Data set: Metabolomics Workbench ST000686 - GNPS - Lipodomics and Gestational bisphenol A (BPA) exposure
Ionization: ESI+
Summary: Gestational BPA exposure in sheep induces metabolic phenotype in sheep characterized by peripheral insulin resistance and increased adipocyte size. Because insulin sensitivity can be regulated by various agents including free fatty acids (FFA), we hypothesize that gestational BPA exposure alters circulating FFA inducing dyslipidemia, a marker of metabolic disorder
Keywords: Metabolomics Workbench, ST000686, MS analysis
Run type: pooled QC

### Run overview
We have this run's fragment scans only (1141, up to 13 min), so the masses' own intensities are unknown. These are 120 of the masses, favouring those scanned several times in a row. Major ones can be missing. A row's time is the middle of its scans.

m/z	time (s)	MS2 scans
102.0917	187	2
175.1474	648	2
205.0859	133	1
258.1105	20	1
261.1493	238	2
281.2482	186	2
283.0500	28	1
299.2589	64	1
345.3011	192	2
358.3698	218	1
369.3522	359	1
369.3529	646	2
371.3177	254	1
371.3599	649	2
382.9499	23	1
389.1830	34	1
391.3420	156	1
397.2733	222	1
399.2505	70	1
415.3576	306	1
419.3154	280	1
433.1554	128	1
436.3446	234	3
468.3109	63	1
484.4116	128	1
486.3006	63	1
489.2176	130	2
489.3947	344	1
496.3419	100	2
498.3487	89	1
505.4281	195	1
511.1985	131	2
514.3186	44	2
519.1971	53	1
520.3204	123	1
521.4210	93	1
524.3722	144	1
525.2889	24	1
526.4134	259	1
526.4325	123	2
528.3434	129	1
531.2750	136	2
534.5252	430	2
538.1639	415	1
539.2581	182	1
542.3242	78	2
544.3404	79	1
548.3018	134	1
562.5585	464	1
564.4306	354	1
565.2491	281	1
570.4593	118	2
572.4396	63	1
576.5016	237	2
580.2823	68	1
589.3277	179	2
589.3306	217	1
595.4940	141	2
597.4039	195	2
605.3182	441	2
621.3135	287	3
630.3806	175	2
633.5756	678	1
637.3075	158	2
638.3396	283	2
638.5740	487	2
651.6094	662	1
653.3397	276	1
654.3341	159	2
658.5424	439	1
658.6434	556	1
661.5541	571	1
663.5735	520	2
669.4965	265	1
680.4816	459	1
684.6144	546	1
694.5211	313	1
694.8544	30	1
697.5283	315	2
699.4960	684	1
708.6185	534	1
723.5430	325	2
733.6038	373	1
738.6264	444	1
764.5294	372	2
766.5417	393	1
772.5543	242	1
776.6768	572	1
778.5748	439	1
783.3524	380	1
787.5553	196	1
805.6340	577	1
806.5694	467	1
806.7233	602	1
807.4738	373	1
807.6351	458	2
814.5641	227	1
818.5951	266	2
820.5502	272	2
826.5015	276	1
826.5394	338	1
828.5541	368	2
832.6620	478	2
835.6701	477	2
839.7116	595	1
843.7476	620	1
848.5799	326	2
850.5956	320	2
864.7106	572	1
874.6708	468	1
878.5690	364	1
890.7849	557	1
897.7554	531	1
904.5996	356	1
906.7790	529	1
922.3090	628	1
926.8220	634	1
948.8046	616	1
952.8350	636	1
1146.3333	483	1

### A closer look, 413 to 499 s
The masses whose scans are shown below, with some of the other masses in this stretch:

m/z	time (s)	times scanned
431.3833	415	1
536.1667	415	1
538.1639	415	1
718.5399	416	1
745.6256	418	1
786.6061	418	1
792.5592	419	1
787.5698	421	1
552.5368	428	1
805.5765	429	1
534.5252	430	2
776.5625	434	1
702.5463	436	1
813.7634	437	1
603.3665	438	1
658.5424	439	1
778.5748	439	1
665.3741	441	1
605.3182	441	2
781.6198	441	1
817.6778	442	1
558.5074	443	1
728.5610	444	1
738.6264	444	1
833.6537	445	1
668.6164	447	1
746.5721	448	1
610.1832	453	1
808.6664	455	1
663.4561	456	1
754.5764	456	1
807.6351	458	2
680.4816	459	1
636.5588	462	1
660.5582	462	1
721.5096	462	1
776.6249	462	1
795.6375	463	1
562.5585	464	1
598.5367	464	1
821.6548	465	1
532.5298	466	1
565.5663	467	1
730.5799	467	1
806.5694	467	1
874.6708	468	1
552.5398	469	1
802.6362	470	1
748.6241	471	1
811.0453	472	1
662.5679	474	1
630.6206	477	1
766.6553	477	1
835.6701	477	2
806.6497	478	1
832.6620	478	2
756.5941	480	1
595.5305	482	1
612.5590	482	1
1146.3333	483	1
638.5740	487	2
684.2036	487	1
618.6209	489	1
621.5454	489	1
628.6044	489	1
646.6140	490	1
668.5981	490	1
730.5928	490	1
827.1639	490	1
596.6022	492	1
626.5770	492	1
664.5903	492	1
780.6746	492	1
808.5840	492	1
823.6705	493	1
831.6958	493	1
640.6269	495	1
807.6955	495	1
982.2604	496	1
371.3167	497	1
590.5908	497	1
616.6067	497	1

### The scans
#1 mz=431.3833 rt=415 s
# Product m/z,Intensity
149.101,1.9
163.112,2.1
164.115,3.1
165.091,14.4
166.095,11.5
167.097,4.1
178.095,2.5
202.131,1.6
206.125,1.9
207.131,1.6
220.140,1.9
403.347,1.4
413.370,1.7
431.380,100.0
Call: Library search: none. Candidate ion formulas, none certain: C24H51N2O4+, score 0.10. Mass differences fit H2O to 413.370.

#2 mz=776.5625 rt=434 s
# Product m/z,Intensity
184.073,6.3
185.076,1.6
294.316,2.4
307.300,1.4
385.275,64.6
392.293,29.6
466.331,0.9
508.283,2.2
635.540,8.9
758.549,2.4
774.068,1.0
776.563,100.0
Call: Fragment formulas: 385.275 C25H37O3+, 184.073 C5H15NO4P+. The ion is C45H79NO7P+. Likely class: Glycerophospholipids.

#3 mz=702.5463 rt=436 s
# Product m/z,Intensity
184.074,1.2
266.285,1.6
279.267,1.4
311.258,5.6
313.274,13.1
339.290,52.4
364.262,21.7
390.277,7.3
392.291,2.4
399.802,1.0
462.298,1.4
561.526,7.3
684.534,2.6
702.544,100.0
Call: Ion C39H77NO7P+, likely [M+H]+ of C39H76NO7P; structure open. Likely class: Glycerophospholipids.

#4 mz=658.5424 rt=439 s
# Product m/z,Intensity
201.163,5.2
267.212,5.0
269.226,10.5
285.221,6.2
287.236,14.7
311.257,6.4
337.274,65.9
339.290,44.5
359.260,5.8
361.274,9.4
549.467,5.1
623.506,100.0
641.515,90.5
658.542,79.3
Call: diacylglycerol; DG 38:6; C41H68O5; [M+NH4]+. Sum composition; the individual chains are not resolved.

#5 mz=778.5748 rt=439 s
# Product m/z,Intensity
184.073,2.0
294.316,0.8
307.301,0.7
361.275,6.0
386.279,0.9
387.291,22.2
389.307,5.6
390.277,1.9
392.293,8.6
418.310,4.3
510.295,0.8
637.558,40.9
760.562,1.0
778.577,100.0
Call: Assigned product ions: 389.307 C25H41O3+, 387.291 C25H39O3+, 361.275 C23H37O3+. The ion is C45H81NO7P+. Likely class: Glycerophospholipids.

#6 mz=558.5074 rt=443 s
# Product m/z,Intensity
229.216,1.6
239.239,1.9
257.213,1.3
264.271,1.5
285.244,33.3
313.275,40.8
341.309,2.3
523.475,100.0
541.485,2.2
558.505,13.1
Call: Ion formula probably C33H68NO5+.

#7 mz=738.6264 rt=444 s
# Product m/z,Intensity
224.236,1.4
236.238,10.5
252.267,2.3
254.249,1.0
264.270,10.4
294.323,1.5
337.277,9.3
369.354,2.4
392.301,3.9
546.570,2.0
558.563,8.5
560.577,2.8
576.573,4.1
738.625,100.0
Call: Ion C44H84NO7+, likely [M+H-H2O]+ of C44H85NO8; structure open. Likely class: Sphingolipids.

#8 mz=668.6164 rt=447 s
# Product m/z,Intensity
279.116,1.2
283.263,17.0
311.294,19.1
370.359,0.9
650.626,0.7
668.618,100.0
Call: Ion formula probably C41H82NO5+.

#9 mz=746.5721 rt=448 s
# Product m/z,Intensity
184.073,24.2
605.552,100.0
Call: The ion is C41H81NO8P+. Likely class: Glycerophospholipids.

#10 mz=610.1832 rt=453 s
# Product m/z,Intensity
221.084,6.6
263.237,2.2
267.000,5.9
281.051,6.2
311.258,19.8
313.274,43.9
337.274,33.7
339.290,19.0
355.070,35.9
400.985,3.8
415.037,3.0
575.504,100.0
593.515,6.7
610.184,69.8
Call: Reads as siloxane background ion.

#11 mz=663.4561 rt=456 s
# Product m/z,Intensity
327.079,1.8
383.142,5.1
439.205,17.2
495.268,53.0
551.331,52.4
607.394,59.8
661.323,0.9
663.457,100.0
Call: Assigned product ions: 607.394 C38H56O4P+, 551.331 C34H48O4P+, 495.268 C30H40O4P+, 439.205 C26H32O4P+, 383.142 C22H24O4P+. C42H63O4P, seen as [M+H]+. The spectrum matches Tris(2,4-di-tert-butylphenyl)phosphate, O(c1ccc(C(C)(C)C)cc1C(C)(C)C)P(=O)(Oc1ccc(C(C)(C)C)cc1C(C)(C)C)Oc1ccc(C(C)(C)C)cc1C(C)(C)C (MSI level 2). Regioisomers cannot be ruled out by MS2. Belongs to Organic acids and derivatives > Organic phosphoric acids and derivatives.

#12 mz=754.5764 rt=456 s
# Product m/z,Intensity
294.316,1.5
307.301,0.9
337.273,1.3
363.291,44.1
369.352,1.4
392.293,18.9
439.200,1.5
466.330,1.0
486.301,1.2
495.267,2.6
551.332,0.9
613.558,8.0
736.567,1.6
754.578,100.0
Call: A weak lead: PE O-38:4, C43H80NO7P, [M+H]+.

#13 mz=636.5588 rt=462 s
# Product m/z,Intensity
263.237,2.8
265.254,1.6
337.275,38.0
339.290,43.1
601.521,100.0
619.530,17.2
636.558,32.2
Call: diacylglycerol; DG 18:1_18:2; C39H70O5; [M+NH4]+.

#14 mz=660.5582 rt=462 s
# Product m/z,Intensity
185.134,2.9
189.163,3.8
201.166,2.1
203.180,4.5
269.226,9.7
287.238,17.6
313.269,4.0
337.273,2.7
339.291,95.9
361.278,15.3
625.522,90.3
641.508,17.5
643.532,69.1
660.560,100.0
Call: Ion C41H74NO5+, likely [M+NH4]+ of C41H70O5; structure open. Likely class: Glycerolipids.

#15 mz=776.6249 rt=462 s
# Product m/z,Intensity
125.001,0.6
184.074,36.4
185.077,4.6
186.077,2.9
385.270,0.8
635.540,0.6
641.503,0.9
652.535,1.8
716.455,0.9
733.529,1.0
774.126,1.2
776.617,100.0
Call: Ion C43H87NO8P+, likely [M+H]+ of C43H86NO8P; structure open. Likely class: Glycerophospholipids.

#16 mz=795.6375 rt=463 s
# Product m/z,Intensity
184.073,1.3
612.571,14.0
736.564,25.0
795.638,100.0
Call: Ion C44H89N2NaO6P+, likely [M+Na]+ of C44H89N2O6P; structure open. Likely class: Sphingolipids.

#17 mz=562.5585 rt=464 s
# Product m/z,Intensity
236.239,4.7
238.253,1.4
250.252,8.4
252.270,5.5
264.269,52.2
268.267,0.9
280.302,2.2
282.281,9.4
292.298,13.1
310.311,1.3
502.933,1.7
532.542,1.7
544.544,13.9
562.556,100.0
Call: ceramide; Cer 18:1;O2/19:0; C37H73NO3; [M+H-H2O]+.

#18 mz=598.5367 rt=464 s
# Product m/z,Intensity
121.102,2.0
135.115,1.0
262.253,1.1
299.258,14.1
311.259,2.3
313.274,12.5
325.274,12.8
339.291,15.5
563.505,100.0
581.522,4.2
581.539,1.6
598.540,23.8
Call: Ion C36H72NO5+, likely [M+NH4]+ of C36H68O5; structure open. Likely class: Glycerolipids.

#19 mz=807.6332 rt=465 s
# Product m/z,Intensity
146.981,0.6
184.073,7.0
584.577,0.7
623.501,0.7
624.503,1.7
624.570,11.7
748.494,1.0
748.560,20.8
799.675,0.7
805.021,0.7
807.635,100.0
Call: Lipid SM 40:2;O2 (C45H89N2O6P, [M+Na]+); chains and positions are not fixed.

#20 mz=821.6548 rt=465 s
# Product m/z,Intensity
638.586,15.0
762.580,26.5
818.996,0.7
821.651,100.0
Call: Lipid SM 41:2;O2 (C46H91N2O6P, [M+Na]+); chains and positions are not fixed.

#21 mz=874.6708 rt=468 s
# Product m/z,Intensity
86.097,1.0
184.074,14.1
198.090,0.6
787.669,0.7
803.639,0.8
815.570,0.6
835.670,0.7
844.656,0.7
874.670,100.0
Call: ether phosphatidylcholine; PC O-44:7; C52H92NO7P; [M+H]+. Only the total of carbons and double bonds is known.

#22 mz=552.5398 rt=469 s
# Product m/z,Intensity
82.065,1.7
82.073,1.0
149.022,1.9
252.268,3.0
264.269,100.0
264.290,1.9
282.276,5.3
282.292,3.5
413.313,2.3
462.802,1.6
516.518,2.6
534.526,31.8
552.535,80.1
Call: Ion C35H70NO3+, likely [M+H]+ of C35H69NO3; structure open. Likely class: Sphingolipids.

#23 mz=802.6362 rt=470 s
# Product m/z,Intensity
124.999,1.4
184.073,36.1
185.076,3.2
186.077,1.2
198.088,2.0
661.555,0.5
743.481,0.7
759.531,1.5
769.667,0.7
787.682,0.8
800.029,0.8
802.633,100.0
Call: Level 3: PC 37:1 | C45H88NO8P | [M+H]+.

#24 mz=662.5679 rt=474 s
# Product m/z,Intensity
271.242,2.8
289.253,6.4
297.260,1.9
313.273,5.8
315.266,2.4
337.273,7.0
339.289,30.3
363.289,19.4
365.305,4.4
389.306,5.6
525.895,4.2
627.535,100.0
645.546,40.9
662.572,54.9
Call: Assigned ions: 645.546 C41H73O5+, 627.535 C41H71O4+. Ion C41H76NO5+, likely [M+NH4]+ of C41H72O5; structure open. Likely class: Glycerolipids.

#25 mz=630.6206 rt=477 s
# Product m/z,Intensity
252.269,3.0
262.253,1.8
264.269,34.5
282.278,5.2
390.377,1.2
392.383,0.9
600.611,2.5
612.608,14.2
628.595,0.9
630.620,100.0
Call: Assigned ions: 612.608 C42H78NO+, 282.278 C18H36NO+, 264.269 C18H34N+. ceramide; Cer 18:1;O2/24:1; C42H81NO3; [M+H-H2O]+.

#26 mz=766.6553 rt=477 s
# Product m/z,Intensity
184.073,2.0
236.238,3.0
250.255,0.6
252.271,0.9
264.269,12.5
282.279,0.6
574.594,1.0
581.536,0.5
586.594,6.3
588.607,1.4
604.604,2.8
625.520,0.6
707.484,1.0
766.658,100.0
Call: Ion C46H88NO7+, likely [M+H-H2O]+ of C46H89NO8; structure open.

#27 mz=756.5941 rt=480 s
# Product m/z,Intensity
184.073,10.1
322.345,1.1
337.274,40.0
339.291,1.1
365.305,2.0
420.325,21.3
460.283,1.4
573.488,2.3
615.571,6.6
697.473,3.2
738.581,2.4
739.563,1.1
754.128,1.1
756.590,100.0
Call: Assigned ions: 420.325 C22H47NO4P+, 337.274 C21H37O3+, 184.073 C5H15NO4P+. The ion is C43H83NO7P+. Likely class: Glycerophospholipids.

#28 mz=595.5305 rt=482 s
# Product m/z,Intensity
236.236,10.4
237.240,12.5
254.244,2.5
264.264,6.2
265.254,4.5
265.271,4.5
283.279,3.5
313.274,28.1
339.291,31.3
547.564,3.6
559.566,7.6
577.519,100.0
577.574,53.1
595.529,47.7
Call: Ion C37H71O5+, likely [M+H]+ of C37H70O5; structure open. Likely class: Glycerolipids.

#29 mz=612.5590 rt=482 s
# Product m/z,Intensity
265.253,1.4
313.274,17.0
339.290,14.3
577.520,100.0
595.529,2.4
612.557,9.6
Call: Elutes with scan 28, and together they fit one molecule, C37H70O5, as [M+H]+ there and [M+NH4]+ here. The ion is then C37H74NO5+.

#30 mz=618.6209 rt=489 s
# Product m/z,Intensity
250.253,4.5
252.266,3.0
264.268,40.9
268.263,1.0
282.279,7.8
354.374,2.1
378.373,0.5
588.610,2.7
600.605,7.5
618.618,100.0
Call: Peaks explained: 282.279 C18H36NO+, 264.268 C18H34N+. Fragments are those of a ceramide. Mass fits Cer 18:1;O2/23:0, C41H81NO3, as [M+H-H2O]+. Double-bond positions are not determined.

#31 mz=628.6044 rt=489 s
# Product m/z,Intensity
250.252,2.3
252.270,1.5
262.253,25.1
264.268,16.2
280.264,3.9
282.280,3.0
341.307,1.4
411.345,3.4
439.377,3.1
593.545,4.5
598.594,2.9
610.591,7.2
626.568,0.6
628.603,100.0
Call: Fragments: 610.591 C42H76NO+, 280.264 C18H34NO+, 264.268 C18H34N+, 262.253 C18H32N+. The ion is C42H78NO2+.

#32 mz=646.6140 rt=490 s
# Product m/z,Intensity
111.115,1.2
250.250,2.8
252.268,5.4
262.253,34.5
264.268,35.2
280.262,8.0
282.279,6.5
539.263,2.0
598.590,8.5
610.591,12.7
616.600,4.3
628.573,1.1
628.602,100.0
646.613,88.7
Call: ceramide; Cer 42:3;O2; C42H79NO3; [M+H]+. Only the total of carbons and double bonds is known.

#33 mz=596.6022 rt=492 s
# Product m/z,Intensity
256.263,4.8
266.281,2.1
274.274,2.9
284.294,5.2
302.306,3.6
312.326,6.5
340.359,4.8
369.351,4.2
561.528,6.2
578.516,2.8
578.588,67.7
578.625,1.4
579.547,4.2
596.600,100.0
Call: [M+H]+ of Cer 38:0;O2, C38H77NO3; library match, given at the level the spectrum supports. Only the total of carbons and double bonds is known. (ceramide)

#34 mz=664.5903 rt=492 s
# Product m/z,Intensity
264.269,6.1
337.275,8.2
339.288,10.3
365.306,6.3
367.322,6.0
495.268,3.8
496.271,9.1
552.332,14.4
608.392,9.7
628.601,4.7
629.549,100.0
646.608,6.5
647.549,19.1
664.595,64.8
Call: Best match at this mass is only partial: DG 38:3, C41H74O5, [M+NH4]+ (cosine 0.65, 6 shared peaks). Candidate ion formulas, none certain: C41H78NO5+, score 0.41. Mass differences fit H2O + NH3 to 629.549.

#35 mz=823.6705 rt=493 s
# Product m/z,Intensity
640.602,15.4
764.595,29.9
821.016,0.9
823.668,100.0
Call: Lipid SM 41:1;O2 (C46H93N2O6P, [M+Na]+); chains and positions are not fixed.

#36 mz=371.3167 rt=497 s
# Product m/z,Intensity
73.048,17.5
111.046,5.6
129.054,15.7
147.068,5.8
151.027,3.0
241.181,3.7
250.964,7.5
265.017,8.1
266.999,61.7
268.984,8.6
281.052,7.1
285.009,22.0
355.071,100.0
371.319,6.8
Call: The ion is C22H43O4+. A better scan would help confirm this. Much of the strong signal is not assigned to this ion.

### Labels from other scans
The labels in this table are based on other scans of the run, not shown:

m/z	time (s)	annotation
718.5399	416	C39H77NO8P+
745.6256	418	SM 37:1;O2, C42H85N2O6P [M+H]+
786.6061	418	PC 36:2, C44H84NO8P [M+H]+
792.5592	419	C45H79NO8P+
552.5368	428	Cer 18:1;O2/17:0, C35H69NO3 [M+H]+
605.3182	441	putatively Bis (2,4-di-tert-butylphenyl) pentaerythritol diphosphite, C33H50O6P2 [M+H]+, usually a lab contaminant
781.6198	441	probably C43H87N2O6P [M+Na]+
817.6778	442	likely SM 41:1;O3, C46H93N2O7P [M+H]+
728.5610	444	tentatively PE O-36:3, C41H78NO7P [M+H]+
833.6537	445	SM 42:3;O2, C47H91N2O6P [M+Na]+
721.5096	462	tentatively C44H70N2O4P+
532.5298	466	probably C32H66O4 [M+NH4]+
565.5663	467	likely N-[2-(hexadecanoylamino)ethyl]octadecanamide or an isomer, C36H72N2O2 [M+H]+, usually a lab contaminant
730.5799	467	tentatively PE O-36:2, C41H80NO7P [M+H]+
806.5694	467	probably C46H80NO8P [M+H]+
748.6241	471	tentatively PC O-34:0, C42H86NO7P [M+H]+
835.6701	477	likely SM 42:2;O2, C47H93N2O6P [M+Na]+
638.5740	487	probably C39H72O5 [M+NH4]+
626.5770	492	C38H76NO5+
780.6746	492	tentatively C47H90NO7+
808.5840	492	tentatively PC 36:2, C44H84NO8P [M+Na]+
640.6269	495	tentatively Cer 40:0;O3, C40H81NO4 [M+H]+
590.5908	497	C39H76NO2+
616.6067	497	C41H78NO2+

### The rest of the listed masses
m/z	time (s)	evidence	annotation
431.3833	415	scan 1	not assigned
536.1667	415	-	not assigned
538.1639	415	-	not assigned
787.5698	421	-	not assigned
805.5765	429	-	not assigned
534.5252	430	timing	probably [M+H-H2O]+ of the molecule that gives 552.5368 (Cer 18:1;O2/17:0)
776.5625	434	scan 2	C45H79NO7P+
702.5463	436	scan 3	probably C39H76NO7P [M+H]+
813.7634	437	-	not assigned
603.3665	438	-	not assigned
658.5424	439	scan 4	DG 38:6, C41H68O5 [M+NH4]+
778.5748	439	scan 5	C45H81NO7P+
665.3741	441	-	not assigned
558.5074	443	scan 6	tentatively C33H68NO5+
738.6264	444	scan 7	probably C44H85NO8 [M+H-H2O]+
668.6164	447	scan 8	tentatively C41H82NO5+
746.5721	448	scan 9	C41H81NO8P+
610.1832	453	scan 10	probably a siloxane background ion
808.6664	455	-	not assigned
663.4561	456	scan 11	putatively Tris(2,4-di-tert-butylphenyl)phosphate, C42H63O4P [M+H]+, usually a lab contaminant
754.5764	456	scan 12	tentatively PE O-38:4, C43H80NO7P [M+H]+
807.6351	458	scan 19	SM 40:2;O2, C45H89N2O6P [M+Na]+
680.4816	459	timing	probably [M+NH4]+ of the molecule that gives 663.4561 (putatively Tris(2,4-di-tert-butylphenyl)phosphate), usually a lab contaminant
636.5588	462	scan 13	DG 18:1_18:2, C39H70O5 [M+NH4]+
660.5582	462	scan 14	probably C41H70O5 [M+NH4]+
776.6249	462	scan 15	probably C43H86NO8P [M+H]+
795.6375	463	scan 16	probably C44H89N2O6P [M+Na]+
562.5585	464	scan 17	Cer 18:1;O2/19:0, C37H73NO3 [M+H-H2O]+
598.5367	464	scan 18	probably C36H68O5 [M+NH4]+
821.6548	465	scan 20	SM 41:2;O2, C46H91N2O6P [M+Na]+
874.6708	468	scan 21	PC O-44:7, C52H92NO7P [M+H]+
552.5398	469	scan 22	probably C35H69NO3 [M+H]+
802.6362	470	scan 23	PC 37:1, C45H88NO8P [M+H]+
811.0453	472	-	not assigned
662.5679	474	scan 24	probably C41H72O5 [M+NH4]+
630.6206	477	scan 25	Cer 18:1;O2/24:1, C42H81NO3 [M+H-H2O]+
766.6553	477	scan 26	probably C46H89NO8 [M+H-H2O]+
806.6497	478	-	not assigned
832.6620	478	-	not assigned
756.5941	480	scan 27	C43H83NO7P+
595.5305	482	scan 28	probably C37H70O5 [M+H]+
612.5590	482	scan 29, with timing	probably [M+NH4]+ of the molecule that gives 595.5305 (C37H70O5)
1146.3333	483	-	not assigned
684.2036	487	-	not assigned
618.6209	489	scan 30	Cer 18:1;O2/23:0, C41H81NO3 [M+H-H2O]+
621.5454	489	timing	probably [M+H]+ of the molecule that gives 638.5740 (C39H72O5)
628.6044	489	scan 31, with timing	probably [M+H-H2O]+ of the molecule that gives 646.6140 (Cer 42:3;O2)
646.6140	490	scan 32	Cer 42:3;O2, C42H79NO3 [M+H]+
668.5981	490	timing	probably [M+Na]+ of the molecule that gives 646.6140 (Cer 42:3;O2)
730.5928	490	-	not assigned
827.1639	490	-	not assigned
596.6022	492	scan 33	putatively Cer 38:0;O2, C38H77NO3 [M+H]+
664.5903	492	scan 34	not assigned
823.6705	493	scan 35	SM 41:1;O2, C46H93N2O6P [M+Na]+
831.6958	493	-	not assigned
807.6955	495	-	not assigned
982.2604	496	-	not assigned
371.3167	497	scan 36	probably C22H43O4+ (the spectrum may be mixed)

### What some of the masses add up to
- At 428 s, 2 masses probably come from one molecule, Cer 18:1;O2/17:0 (C35H69NO3): 552.5368 [M+H]+ and 534.5252 [M+H-H2O]+.
- At 456 s, 2 masses probably come from one molecule, putatively Tris(2,4-di-tert-butylphenyl)phosphate (C42H63O4P), usually a lab contaminant: 663.4561 [M+H]+ and 680.4816 [M+NH4]+.
- At 482 s, 2 masses probably come from one molecule, C37H70O5: 595.5305 [M+H]+ and 612.5590 [M+NH4]+.
- At 487 s, 2 masses probably come from one molecule, C39H72O5: 638.5740 [M+NH4]+ and 621.5454 [M+H]+.
- At 490 s, 3 masses probably come from one molecule, Cer 42:3;O2 (C42H79NO3): 646.6140 [M+H]+, 668.5981 [M+Na]+ and 628.6044 [M+H-H2O]+.